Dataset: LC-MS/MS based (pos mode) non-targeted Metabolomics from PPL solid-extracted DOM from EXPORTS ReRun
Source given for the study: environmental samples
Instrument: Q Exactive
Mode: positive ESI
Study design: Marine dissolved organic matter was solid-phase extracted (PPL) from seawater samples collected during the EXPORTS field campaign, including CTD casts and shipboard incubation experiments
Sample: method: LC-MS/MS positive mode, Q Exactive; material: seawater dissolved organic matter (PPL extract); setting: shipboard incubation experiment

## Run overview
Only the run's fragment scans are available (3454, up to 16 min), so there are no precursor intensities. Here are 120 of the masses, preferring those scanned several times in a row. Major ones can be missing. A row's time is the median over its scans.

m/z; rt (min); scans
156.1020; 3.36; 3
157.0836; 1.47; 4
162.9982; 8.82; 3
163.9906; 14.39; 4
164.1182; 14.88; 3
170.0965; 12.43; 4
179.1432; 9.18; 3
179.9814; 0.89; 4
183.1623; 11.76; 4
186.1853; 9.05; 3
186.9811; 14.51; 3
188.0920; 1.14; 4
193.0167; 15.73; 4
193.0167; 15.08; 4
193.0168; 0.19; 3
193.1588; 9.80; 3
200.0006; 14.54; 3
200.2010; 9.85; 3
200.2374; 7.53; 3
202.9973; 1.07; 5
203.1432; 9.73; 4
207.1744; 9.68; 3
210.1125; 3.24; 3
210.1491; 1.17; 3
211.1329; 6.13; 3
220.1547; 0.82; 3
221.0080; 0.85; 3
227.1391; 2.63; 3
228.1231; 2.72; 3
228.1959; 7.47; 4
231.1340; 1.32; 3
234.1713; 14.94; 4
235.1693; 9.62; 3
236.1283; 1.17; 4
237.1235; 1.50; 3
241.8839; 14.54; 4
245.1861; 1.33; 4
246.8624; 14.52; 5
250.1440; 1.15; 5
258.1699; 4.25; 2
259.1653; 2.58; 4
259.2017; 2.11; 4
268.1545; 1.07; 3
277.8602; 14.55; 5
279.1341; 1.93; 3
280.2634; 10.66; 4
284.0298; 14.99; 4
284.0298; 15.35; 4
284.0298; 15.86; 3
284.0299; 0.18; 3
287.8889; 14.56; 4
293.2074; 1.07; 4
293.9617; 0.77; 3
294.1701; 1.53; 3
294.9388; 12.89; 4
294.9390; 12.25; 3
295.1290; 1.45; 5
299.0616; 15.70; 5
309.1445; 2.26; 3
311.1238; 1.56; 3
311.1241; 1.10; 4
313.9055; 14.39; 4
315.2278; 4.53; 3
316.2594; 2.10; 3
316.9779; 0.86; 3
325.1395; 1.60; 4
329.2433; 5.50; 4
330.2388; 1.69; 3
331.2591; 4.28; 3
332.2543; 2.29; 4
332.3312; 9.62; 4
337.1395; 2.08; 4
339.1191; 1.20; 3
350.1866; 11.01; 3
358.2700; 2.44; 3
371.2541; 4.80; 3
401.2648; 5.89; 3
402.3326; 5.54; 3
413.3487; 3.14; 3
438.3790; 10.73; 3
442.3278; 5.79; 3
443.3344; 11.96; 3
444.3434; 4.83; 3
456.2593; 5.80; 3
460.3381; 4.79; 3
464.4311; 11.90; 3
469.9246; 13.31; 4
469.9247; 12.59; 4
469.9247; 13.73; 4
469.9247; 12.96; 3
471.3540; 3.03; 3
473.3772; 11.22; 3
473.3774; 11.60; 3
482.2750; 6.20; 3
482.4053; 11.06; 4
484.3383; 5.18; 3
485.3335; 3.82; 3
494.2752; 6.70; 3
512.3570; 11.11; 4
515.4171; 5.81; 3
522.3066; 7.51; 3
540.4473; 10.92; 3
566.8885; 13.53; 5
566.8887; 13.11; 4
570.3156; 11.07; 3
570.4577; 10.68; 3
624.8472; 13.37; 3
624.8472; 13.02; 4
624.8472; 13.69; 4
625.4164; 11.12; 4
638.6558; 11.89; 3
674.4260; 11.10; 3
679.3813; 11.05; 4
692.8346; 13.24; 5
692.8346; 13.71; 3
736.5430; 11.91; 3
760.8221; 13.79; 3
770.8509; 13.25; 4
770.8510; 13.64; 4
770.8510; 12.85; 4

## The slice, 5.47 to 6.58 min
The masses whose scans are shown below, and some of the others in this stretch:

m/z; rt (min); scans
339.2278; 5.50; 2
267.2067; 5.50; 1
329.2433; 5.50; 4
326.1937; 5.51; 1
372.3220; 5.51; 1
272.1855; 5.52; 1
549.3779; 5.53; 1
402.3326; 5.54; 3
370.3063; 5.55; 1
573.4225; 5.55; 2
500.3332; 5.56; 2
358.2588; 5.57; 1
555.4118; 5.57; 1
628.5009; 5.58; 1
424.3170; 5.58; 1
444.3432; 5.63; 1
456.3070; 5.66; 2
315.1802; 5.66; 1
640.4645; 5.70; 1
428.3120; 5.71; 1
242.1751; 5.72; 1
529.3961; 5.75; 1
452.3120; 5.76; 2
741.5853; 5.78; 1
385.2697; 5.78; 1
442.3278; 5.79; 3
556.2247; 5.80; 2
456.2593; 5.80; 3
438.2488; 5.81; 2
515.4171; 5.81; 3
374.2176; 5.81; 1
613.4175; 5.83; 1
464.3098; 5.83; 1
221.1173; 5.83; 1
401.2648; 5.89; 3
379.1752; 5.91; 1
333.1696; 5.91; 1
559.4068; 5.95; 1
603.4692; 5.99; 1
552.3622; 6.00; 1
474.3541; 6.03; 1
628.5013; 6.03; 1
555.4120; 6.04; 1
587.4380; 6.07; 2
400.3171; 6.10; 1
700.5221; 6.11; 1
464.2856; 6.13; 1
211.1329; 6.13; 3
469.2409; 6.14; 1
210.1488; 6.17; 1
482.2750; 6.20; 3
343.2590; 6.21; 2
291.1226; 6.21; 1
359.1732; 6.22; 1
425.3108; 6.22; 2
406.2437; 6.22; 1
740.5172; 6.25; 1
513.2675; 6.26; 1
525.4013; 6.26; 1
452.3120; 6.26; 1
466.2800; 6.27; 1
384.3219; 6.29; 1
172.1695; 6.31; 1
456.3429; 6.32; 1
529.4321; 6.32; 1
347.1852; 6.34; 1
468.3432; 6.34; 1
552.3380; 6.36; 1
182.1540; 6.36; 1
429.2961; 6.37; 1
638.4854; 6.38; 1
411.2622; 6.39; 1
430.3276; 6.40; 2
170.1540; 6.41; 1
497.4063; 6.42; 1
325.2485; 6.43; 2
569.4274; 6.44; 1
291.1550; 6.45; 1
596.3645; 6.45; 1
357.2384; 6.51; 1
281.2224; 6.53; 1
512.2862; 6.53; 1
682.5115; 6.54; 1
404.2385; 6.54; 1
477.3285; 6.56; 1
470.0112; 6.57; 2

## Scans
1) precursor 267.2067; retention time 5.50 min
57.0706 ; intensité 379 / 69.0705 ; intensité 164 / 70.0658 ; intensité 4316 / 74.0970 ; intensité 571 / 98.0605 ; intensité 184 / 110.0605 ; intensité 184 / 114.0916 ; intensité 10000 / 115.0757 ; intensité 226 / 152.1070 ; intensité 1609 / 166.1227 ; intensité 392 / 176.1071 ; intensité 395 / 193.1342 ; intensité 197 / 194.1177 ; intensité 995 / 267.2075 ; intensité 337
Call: C15H27N2O2+; most likely C15H26N2O2 as [M+H]+. No structure assigned. (p = 0.92).
Peak formulas, by exact mass:
- 267.2075 C15H27N2O2+ precursor
- 194.1177 C11H16NO2+
- 152.1070 C9H14NO+
- 114.0916 C6H12NO+
- 74.0970 C4H12N+
- 70.0658 C4H8N+

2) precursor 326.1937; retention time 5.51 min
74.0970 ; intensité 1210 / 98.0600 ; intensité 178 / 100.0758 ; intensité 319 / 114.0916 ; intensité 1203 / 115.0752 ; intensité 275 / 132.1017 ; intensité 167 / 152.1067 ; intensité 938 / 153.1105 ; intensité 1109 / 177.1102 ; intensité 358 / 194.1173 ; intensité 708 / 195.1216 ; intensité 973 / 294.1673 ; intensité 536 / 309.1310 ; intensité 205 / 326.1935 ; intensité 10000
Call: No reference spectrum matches. Formula: undetermined. Fragments with one fitting formula: 114.0916 C6H12NO+, 100.0758 C5H10NO+, 98.0600 C5H8NO+, 74.0970 C4H12N+.

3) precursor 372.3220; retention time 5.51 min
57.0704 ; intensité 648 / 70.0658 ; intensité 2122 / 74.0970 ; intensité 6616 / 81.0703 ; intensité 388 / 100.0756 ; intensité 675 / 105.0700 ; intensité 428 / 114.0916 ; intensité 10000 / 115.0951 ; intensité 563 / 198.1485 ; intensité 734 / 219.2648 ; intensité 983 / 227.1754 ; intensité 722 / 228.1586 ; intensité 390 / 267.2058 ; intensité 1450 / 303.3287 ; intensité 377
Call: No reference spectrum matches. Candidate ion formulas, none certain: C20H42N3O3+, score 0.60. If right, neutral C20H41N3O3, [M+H]+. If C20H42N3O3+: assigned product ions: 227.1754 C12H23N2O2+, 114.0916 C6H12NO+, 105.0700 C8H9+, 100.0756 C5H10NO+, 74.0970 C4H12N+, 70.0658 C4H8N+, 57.0704 C4H9+.

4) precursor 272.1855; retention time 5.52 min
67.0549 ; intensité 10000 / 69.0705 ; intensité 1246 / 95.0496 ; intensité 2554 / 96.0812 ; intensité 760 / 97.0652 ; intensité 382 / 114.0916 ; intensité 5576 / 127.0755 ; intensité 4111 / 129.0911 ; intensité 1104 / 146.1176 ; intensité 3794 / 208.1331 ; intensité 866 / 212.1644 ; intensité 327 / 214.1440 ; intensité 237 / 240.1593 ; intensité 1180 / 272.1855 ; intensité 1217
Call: The ion is C14H26NO4+. (p = 1.00). Class: Fatty Acyls.
Peak formulas, by exact mass:
- 272.1855 C14H26NO4+ precursor
- 240.1593 C13H22NO3+
- 208.1331 C12H18NO2+
- 146.1176 C7H16NO2+
- 129.0911 C7H13O2+
- 127.0755 C7H11O2+
- 114.0916 C6H12NO+
- 96.0812 C6H10N+
- 95.0496 C6H7O+
- 69.0705 C5H9+
- 67.0549 C5H7+

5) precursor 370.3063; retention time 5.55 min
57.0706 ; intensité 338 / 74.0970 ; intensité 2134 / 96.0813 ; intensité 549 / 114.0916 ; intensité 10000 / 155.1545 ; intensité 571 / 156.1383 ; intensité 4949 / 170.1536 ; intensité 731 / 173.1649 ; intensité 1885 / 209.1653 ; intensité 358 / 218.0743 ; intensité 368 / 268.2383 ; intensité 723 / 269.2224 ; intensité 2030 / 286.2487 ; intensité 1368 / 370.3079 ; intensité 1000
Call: C20H40N3O3+; most likely C20H39N3O3 as [M+H]+. No structure assigned. (p = 0.97). Class: Fatty Acyls.
Peak formulas, by exact mass:
- 370.3079 C20H40N3O3+ precursor
- 269.2224 C15H29N2O2+
- 268.2383 C15H30N3O+
- 173.1649 C9H21N2O+
- 170.1536 C10H20NO+
- 156.1383 C9H18NO+
- 155.1545 C9H19N2+
- 114.0916 C6H12NO+
- 96.0813 C6H10N+
- 74.0970 C4H12N+

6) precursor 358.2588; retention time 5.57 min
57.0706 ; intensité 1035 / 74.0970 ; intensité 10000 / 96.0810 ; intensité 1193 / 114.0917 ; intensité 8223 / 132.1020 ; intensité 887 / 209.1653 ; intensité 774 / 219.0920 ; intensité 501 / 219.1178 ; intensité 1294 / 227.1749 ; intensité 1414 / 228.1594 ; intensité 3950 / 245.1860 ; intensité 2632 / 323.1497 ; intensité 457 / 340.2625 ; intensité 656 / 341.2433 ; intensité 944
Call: The ion is C19H36NO5+. A better scan would help confirm this. (p = 0.94).
Peak formulas, by exact mass:
- 228.1594 C12H22NO3+
- 132.1020 C6H14NO2+
- 114.0917 C6H12NO+
- 96.0810 C6H10N+
- 74.0970 C4H12N+
- 57.0706 C4H9+

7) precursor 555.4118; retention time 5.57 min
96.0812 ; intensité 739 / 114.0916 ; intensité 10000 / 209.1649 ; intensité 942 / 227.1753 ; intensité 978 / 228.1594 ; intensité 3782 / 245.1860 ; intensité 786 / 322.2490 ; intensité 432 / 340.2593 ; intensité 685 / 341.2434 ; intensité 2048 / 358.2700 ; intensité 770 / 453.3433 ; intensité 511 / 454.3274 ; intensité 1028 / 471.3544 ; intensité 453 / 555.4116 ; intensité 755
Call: C29H55N4O6+; most likely C29H54N4O6 as [M+H]+. No structure assigned. (p = 0.93).
Possible structures for C29H54N4O6 [M+H]+ (probability):
- CCCCC(=O)NCCCCCC(=O)NCCCCCC(=O)NCCCCCC(=O)NCCCCCC(=O)O (in silico), p=0.16
- something else, p=0.84
Peak formulas, by exact mass:
- 555.4116 C29H55N4O6+ precursor
- 471.3544 C24H47N4O5+
- 245.1860 C12H25N2O3+
- 228.1594 C12H22NO3+
- 227.1753 C12H23N2O2+
- 209.1649 C12H21N2O+
- 114.0916 C6H12NO+
- 96.0812 C6H10N+

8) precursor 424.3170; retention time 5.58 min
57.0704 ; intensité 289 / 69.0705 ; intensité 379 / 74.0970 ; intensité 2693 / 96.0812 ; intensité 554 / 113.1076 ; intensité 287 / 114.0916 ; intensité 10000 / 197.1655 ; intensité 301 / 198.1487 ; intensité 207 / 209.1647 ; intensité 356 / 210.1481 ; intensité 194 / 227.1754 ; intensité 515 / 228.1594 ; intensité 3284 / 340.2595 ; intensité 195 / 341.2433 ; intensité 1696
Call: Best ion formula, uncertain: C23H42N3O4+. This ion alone may not settle the call. (p = 0.85).
Peak formulas, by exact mass:
- 228.1594 C12H22NO3+
- 227.1754 C12H23N2O2+
- 114.0916 C6H12NO+
- 96.0812 C6H10N+
- 74.0970 C4H12N+

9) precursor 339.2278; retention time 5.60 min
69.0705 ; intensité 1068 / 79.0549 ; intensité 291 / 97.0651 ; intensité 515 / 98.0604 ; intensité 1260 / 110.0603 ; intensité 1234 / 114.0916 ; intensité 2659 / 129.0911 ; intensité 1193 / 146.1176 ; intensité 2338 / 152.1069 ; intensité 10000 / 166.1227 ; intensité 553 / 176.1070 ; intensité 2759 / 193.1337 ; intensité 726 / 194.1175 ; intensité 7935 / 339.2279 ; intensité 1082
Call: The ion is C18H31N2O4+. (p = 0.99). Class: Fatty Acyls.
Peak formulas, by exact mass:
- 339.2279 C18H31N2O4+ precursor
- 194.1175 C11H16NO2+
- 193.1337 C11H17N2O+
- 176.1070 C11H14NO+
- 166.1227 C10H16NO+
- 152.1069 C9H14NO+
- 146.1176 C7H16NO2+
- 129.0911 C7H13O2+
- 114.0916 C6H12NO+
- 110.0603 C6H8NO+
- 98.0604 C5H8NO+
- 97.0651 C6H9O+
- 69.0705 C5H9+

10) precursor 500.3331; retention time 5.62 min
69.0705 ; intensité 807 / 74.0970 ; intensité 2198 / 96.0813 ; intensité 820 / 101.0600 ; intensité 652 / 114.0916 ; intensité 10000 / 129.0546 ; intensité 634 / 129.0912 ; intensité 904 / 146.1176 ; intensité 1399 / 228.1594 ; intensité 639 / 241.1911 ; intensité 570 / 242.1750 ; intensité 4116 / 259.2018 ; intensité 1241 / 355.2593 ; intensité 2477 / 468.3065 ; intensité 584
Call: C25H46N3O7+; most likely C25H45N3O7 as [M+H]+. No structure assigned. (p = 0.99). Class: Fatty Acyls.
Peak formulas, by exact mass:
- 355.2593 C19H35N2O4+
- 259.2018 C13H27N2O3+
- 242.1750 C13H24NO3+
- 241.1911 C13H25N2O2+
- 228.1594 C12H22NO3+
- 146.1176 C7H16NO2+
- 129.0912 C7H13O2+
- 129.0546 C6H9O3+
- 114.0916 C6H12NO+
- 101.0600 C5H9O2+
- 96.0813 C6H10N+
- 74.0970 C4H12N+
- 69.0705 C5H9+

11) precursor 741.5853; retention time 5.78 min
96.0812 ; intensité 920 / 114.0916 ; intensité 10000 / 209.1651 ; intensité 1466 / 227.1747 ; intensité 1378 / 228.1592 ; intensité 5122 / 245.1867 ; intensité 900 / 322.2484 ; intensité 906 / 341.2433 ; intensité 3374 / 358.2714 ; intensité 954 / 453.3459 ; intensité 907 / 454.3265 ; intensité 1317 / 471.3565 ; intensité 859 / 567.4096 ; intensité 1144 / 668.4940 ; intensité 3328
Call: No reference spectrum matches. Formula: undetermined. Fragments with one fitting formula: 114.0916 C6H12NO+, 96.0812 C6H10N+.

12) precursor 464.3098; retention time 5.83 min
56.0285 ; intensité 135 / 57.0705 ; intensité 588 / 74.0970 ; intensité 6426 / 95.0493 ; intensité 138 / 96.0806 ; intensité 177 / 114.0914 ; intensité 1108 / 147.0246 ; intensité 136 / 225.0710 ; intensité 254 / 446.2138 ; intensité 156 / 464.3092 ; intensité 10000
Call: C23H43N3NaO5+; most likely C23H43N3O5 as [M+Na]+. No structure assigned. (p = 0.88). Class: Fatty Acyls. This ion alone may not settle the call.
Peak formulas, by exact mass:
- 464.3092 C23H43N3NaO5+ precursor
- 114.0914 C6H12NO+
- 74.0970 C4H12N+
- 57.0705 C4H9+

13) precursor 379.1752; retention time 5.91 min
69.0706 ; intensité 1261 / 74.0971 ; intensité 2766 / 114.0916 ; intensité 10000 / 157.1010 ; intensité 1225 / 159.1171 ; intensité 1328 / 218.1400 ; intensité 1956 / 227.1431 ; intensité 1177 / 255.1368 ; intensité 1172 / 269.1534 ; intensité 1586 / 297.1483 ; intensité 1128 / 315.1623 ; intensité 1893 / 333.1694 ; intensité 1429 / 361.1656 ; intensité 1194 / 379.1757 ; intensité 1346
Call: C20H27O7+; most likely C20H26O7 as [M+H]+. No structure assigned. Much of the strong signal is not assigned to this ion.

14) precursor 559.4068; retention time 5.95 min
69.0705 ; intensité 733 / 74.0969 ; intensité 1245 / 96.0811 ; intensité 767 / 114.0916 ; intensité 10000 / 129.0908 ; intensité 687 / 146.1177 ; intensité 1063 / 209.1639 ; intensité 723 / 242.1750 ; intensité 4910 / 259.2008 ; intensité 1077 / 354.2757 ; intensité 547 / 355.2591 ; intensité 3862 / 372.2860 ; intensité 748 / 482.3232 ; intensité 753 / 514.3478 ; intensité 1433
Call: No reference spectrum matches. Formula: undetermined. Fragments with one fitting formula: 146.1177 C7H16NO2+, 114.0916 C6H12NO+, 96.0811 C6H10N+, 74.0969 C4H12N+, 69.0705 C5H9+.

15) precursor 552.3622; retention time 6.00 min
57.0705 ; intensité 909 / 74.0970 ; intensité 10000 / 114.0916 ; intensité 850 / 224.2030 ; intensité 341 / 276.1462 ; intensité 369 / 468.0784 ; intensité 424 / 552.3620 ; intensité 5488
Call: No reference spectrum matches. Formula: undetermined. Fragments with one fitting formula: 114.0916 C6H12NO+, 74.0970 C4H12N+, 57.0705 C4H9+.

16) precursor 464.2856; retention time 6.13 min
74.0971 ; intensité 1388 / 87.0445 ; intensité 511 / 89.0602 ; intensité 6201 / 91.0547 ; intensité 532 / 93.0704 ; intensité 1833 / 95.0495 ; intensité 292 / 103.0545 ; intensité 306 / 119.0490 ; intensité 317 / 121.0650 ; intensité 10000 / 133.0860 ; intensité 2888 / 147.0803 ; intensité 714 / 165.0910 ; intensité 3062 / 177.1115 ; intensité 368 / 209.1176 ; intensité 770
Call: [M+NH4]+ of C22H38O9; best candidate, uncertain: OCCOCCOCCOCCOCCOCCOCCOCCOc1ccccc1. (p = 0.67). Class: Phenol ethers.
Possible structures for C22H38O9 [M+NH4]+ (probability):
- OCCOCCOCCOCCOCCOCCOCCOCCOc1ccccc1, p=0.67
- something else, p=0.33
Peak formulas, by exact mass:
- 209.1176 C12H17O3+
- 165.0910 C10H13O2+
- 147.0803 C10H11O+
- 133.0860 C6H13O3+
- 121.0650 C8H9O+
- 93.0704 C7H9+
- 91.0547 C7H7+
- 89.0602 C4H9O2+
- 87.0445 C4H7O2+

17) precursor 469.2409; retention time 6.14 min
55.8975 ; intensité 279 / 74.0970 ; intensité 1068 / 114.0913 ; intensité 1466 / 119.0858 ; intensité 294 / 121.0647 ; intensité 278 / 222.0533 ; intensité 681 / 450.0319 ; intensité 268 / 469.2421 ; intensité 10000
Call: Comes out with scan 16, and together they fit one molecule, C22H38O9, as [M+NH4]+ there and [M+Na]+ here. So this ion is probably C22H38NaO9+.

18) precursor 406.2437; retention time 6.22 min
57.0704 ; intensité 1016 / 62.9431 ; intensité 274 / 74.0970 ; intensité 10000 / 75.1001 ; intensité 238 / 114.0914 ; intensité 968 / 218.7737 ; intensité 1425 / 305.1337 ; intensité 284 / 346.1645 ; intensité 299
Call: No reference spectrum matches. Candidate ion formulas, none certain: C19H36NO8+, score 0.67. Fragments with one fitting formula: 114.0914 C6H12NO+, 74.0970 C4H12N+, 57.0704 C4H9+.

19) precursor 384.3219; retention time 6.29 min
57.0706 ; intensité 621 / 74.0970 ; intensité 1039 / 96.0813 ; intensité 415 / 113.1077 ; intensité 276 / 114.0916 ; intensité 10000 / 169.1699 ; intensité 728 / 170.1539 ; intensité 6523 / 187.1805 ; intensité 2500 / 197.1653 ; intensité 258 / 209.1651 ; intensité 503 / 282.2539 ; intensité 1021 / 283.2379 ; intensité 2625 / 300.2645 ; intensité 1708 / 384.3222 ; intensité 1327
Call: C21H42N3O3+; most likely C21H41N3O3 as [M+H]+. No structure assigned. (p = 0.99). Class: Fatty Acyls.
Peak formulas, by exact mass:
- 384.3222 C21H42N3O3+ precursor
- 209.1651 C12H21N2O+
- 187.1805 C10H23N2O+
- 170.1539 C10H20NO+
- 169.1699 C10H21N2+
- 114.0916 C6H12NO+
- 96.0813 C6H10N+
- 74.0970 C4H12N+
- 57.0706 C4H9+

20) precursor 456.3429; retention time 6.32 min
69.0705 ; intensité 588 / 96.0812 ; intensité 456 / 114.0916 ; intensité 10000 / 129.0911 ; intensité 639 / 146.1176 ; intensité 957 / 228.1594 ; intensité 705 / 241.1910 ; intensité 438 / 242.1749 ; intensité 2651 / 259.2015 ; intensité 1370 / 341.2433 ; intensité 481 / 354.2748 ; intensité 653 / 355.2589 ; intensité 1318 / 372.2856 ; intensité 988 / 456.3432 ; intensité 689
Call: C24H46N3O5+; most likely C24H45N3O5 as [M+H]+. No structure assigned. (p = 0.98). Class: Fatty Acyls.
Peak formulas, by exact mass:
- 456.3432 C24H46N3O5+ precursor
- 259.2015 C13H27N2O3+
- 241.1910 C13H25N2O2+
- 228.1594 C12H22NO3+
- 146.1176 C7H16NO2+
- 129.0911 C7H13O2+
- 114.0916 C6H12NO+
- 96.0812 C6H10N+
- 69.0705 C5H9+

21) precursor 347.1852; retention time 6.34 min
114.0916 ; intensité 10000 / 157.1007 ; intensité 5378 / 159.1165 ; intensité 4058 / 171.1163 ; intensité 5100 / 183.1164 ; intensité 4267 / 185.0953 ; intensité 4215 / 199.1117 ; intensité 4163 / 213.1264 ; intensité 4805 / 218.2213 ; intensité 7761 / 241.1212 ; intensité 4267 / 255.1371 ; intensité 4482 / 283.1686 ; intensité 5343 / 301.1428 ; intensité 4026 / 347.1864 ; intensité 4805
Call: The ion is C20H27O5+.

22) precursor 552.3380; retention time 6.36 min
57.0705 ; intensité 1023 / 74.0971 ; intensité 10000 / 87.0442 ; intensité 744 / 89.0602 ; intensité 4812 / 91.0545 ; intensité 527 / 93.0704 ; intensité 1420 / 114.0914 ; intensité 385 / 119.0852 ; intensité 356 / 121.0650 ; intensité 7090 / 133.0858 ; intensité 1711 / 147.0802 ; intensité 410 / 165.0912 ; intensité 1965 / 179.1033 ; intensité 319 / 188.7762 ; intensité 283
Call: The ion is C26H50NO11+. (p = 0.96). Class: Phenol ethers.
Peak formulas, by exact mass:
- 165.0912 C10H13O2+
- 147.0802 C10H11O+
- 133.0858 C6H13O3+
- 121.0650 C8H9O+
- 93.0704 C7H9+
- 91.0545 C7H7+
- 89.0602 C4H9O2+
- 87.0442 C4H7O2+
- 57.0705 C4H9+

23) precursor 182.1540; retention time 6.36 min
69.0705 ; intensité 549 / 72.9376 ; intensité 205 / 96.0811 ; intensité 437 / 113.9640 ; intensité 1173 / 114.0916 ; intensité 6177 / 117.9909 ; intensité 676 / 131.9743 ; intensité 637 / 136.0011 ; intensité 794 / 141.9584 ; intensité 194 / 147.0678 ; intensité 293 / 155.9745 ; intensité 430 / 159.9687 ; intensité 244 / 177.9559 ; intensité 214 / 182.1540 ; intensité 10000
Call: The ion is C11H20NO+. (p = 0.91).
Possible structures (probability):
- N-cyclopentylcyclopentanecarboxamide, O=C(NC1CCCC1)C1CCCC1 as [M+H]+, p=0.12
- 1-cyclopentylazepan-2-one, O=C1CCCCCN1C1CCCC1 as [M+H]+, p=0.08
- 6-(cyclopentylamino)hexanoic acid, O=C(O)CCCCCNC1CCCC1 as [M+H-H2O]+, p=0.03
- something else, p=0.77
Peak formulas, by exact mass:
- 182.1540 C11H20NO+ precursor
- 114.0916 C6H12NO+
- 96.0811 C6H10N+
- 69.0705 C5H9+

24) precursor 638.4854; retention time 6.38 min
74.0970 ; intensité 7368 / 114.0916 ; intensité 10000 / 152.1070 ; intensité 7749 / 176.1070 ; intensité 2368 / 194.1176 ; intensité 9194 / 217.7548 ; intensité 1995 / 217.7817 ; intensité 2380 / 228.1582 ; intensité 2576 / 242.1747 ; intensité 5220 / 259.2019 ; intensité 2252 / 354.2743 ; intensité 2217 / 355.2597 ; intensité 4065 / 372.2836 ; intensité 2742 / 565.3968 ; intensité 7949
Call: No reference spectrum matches. Formula: undetermined. Fragments with one fitting formula: 114.0916 C6H12NO+, 74.0970 C4H12N+.

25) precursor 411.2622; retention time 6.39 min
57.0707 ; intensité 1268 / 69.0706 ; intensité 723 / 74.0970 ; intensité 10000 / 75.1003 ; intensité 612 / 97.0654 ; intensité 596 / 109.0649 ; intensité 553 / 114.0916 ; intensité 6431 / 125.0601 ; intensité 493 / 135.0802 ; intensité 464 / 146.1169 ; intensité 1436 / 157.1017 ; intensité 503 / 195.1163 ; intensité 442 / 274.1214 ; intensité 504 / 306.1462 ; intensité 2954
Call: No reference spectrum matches. Formula: undetermined. Fragments with one fitting formula: 157.1017 C12H13+, 114.0916 C6H12NO+, 109.0649 C7H9O+, 97.0654 C6H9O+, 74.0970 C4H12N+, 69.0706 C5H9+.

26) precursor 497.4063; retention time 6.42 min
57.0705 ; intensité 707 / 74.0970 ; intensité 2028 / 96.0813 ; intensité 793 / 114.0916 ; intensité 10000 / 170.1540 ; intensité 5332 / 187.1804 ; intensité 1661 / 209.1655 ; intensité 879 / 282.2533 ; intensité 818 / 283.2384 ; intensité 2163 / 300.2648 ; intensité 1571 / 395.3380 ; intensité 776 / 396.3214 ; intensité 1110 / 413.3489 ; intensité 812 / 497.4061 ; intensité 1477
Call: C27H53N4O4+; most likely C27H52N4O4 as [M+H]+. No structure assigned. (p = 0.97). Class: Fatty Acyls.
Peak formulas, by exact mass:
- 497.4061 C27H53N4O4+ precursor
- 413.3489 C22H45N4O3+
- 300.2648 C16H34N3O2+
- 283.2384 C16H31N2O2+
- 209.1655 C12H21N2O+
- 187.1804 C10H23N2O+
- 170.1540 C10H20NO+
- 114.0916 C6H12NO+
- 96.0813 C6H10N+
- 74.0970 C4H12N+
- 57.0705 C4H9+

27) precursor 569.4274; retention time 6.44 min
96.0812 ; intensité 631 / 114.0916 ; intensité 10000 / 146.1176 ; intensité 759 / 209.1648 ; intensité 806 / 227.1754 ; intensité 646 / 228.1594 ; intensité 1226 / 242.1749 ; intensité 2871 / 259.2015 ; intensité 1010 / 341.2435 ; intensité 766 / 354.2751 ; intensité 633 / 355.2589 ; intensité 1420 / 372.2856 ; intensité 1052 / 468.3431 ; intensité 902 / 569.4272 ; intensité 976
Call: C30H57N4O6+; most likely C30H56N4O6 as [M+H]+. No structure assigned. (p = 0.99). Class: Fatty Acyls.
Possible structures for C30H56N4O6 [M+H]+ (probability):
- CCCCC(=O)NCCCCCC(=O)NCCCCCC(=O)NCCCCCC(=O)NCCCCCC(=O)OC (in silico), p=0.14
- something else, p=0.86
Peak formulas, by exact mass:
- 569.4272 C30H57N4O6+ precursor
- 259.2015 C13H27N2O3+
- 228.1594 C12H22NO3+
- 227.1754 C12H23N2O2+
- 209.1648 C12H21N2O+
- 146.1176 C7H16NO2+
- 114.0916 C6H12NO+
- 96.0812 C6H10N+

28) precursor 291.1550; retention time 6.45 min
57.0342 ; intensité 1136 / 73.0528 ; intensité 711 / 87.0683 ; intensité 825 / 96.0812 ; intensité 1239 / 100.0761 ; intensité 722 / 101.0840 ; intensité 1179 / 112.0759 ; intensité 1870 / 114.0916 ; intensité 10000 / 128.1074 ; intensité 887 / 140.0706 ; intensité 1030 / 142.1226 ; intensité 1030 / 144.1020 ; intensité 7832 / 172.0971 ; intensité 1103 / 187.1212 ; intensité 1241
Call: C12H23N2O6+; most likely C12H22N2O6 as [M+H]+. No structure assigned. (p = 0.89).
Peak formulas, by exact mass:
- 172.0971 C8H14NO3+
- 144.1020 C7H14NO2+
- 142.1226 C8H16NO+
- 140.0706 C7H10NO2+
- 128.1074 C7H14NO+
- 114.0916 C6H12NO+
- 112.0759 C6H10NO+
- 100.0761 C5H10NO+
- 96.0812 C6H10N+
- 57.0342 C3H5O+

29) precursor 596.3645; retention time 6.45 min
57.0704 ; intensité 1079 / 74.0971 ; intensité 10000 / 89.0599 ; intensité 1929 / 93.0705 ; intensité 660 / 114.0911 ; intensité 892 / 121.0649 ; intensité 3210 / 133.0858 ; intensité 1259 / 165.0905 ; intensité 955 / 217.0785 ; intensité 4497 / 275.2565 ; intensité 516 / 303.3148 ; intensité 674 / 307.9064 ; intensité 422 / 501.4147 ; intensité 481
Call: The ion is C28H54NO12+. (p = 0.95).
Peak formulas, by exact mass:
- 133.0858 C6H13O3+
- 121.0649 C8H9O+
- 93.0705 C7H9+
- 89.0599 C4H9O2+
- 57.0704 C4H9+

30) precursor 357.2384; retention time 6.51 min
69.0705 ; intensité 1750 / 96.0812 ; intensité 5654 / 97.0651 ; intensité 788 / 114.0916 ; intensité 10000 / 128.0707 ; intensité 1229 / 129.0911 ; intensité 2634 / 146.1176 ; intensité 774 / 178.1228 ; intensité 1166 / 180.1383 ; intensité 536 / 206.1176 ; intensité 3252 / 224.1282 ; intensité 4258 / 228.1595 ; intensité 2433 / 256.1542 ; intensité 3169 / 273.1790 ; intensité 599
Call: C18H33N2O5+; most likely C18H32N2O5 as [M+H]+. No structure assigned. (p = 0.71).
Peak formulas, by exact mass:
- 228.1595 C12H22NO3+
- 224.1282 C12H18NO3+
- 180.1383 C11H18NO+
- 178.1228 C11H16NO+
- 146.1176 C7H16NO2+
- 129.0911 C7H13O2+
- 128.0707 C6H10NO2+
- 114.0916 C6H12NO+
- 97.0651 C6H9O+
- 96.0812 C6H10N+
- 69.0705 C5H9+

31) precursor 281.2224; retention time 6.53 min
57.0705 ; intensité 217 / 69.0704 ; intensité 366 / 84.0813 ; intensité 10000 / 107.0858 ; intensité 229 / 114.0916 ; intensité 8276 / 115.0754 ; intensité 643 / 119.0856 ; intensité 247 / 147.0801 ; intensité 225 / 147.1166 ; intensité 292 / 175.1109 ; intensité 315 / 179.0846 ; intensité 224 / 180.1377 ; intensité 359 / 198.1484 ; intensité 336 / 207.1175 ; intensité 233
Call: Best ion formula, uncertain: C16H29N2O2+. (p = 0.77).
Peak formulas, by exact mass:
- 115.0754 C6H11O2+
- 114.0916 C6H12NO+
- 84.0813 C5H10N+

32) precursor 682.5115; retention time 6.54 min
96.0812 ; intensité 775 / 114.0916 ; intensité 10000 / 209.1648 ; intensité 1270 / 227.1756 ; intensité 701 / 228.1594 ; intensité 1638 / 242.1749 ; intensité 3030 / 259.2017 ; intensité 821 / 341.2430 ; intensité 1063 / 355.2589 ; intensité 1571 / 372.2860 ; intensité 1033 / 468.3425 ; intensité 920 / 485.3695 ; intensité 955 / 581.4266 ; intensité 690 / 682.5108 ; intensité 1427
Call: C36H68N5O7+; most likely C36H67N5O7 as [M+H]+. No structure assigned. (p = 0.95). Class: Fatty Acyls.
Peak formulas, by exact mass:
- 682.5108 C36H68N5O7+ precursor
- 372.2860 C19H38N3O4+
- 355.2589 C17H33N5O3+•
- 341.2430 C16H31N5O3+•
- 259.2017 C13H27N2O3+
- 228.1594 C12H22NO3+
- 227.1756 C12H23N2O2+
- 209.1648 C12H21N2O+
- 114.0916 C6H12NO+
- 96.0812 C6H10N+

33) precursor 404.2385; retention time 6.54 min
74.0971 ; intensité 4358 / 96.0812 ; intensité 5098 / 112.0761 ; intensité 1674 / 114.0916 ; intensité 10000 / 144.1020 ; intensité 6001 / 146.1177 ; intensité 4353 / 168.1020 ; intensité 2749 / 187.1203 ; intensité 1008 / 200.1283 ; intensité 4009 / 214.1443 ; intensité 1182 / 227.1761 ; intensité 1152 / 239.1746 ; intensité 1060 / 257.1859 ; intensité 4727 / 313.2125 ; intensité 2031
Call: C18H34N3O7+; most likely C18H33N3O7 as [M+H]+. No structure assigned. (p = 0.91).
Peak formulas, by exact mass:
- 313.2125 C16H29N2O4+
- 257.1859 C13H25N2O3+
- 227.1761 C12H23N2O2+
- 214.1443 C11H20NO3+
- 200.1283 C10H18NO3+
- 168.1020 C9H14NO2+
- 146.1177 C7H16NO2+
- 144.1020 C7H14NO2+
- 114.0916 C6H12NO+
- 112.0761 C6H10NO+
- 96.0812 C6H10N+
- 74.0971 C4H12N+

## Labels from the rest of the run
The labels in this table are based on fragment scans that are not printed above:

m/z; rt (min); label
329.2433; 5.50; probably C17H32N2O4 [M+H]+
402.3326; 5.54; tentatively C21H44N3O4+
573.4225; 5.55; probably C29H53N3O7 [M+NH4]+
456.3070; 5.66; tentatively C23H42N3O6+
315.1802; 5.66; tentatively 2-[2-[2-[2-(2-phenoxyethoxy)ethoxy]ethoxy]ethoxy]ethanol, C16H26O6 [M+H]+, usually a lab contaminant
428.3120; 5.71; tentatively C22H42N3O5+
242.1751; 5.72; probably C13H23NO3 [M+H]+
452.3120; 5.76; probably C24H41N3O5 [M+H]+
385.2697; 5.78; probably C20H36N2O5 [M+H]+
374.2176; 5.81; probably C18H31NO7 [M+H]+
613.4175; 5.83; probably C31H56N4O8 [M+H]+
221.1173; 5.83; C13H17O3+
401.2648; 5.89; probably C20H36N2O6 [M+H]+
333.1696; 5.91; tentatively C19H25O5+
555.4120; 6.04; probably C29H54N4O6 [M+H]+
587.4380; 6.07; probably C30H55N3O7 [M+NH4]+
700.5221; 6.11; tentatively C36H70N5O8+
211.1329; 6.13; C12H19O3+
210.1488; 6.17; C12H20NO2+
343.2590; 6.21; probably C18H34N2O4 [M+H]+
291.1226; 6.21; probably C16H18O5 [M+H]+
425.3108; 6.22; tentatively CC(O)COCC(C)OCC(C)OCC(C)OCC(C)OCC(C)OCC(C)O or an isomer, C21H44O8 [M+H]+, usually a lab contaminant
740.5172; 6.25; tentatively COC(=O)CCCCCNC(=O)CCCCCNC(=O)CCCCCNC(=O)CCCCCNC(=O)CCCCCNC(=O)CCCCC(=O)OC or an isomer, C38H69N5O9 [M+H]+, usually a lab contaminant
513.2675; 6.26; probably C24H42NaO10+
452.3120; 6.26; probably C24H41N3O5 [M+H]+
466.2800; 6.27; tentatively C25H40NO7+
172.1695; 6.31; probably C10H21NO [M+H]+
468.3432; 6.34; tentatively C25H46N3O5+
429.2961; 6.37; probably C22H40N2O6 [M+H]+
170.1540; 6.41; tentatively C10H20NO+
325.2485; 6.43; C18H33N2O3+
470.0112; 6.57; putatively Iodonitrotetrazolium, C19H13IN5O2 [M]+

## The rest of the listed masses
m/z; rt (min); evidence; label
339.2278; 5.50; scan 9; C18H31N2O4+
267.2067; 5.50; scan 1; probably C15H26N2O2 [M+H]+
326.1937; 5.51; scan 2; no label
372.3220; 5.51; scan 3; no label
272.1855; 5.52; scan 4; C14H26NO4+
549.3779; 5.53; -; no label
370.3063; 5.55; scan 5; probably C20H39N3O3 [M+H]+
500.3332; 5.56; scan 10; probably C25H45N3O7 [M+H]+
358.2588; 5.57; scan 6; probably C19H36NO5+
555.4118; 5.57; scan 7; probably C29H54N4O6 [M+H]+
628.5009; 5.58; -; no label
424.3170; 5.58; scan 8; tentatively C23H42N3O4+
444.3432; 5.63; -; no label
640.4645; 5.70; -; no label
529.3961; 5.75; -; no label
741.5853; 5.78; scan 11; no label
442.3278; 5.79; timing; probably [M+H]+ of the molecule that gives 464.3098 (C23H43N3O5)
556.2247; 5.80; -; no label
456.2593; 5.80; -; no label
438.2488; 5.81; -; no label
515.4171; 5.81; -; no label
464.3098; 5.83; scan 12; probably C23H43N3O5 [M+Na]+
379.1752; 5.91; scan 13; probably C20H26O7 [M+H]+ (the spectrum may be mixed)
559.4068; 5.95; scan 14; no label
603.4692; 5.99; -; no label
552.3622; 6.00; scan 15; no label
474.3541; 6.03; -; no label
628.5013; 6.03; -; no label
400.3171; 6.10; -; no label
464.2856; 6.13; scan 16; tentatively OCCOCCOCCOCCOCCOCCOCCOCCOc1ccccc1, C22H38O9 [M+NH4]+, usually a lab contaminant
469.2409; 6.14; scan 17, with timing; probably [M+Na]+ of the molecule that gives 464.2856 (tentatively OCCOCCOCCOCCOCCOCCOCCOCCOc1ccccc1), usually a lab contaminant
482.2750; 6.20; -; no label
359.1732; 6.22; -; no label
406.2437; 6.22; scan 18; no label
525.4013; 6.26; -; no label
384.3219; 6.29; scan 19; probably C21H41N3O3 [M+H]+
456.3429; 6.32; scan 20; probably C24H45N3O5 [M+H]+
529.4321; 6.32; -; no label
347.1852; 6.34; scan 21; probably C20H27O5+
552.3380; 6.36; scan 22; C26H50NO11+
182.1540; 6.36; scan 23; C11H20NO+
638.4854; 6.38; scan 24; no label
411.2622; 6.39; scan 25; no label
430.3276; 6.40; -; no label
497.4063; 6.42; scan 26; probably C27H52N4O4 [M+H]+
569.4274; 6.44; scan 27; probably C30H56N4O6 [M+H]+
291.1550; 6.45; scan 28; probably C12H22N2O6 [M+H]+
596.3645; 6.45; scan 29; C28H54NO12+
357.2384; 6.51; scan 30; probably C18H32N2O5 [M+H]+
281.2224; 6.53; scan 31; tentatively C16H29N2O2+
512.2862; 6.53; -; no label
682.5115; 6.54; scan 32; probably C36H67N5O7 [M+H]+
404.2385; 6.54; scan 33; probably C18H33N3O7 [M+H]+
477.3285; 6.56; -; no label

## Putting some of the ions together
- At 5.83 min, 2 masses probably come from one molecule, C23H43N3O5: 464.3098 [M+Na]+ and 442.3278 [M+H]+.
- At 6.13 min, 2 masses probably come from one molecule, tentatively OCCOCCOCCOCCOCCOCCOCCOCCOc1ccccc1 (C22H38O9), usually a lab contaminant: 464.2856 [M+NH4]+ and 469.2409 [M+Na]+.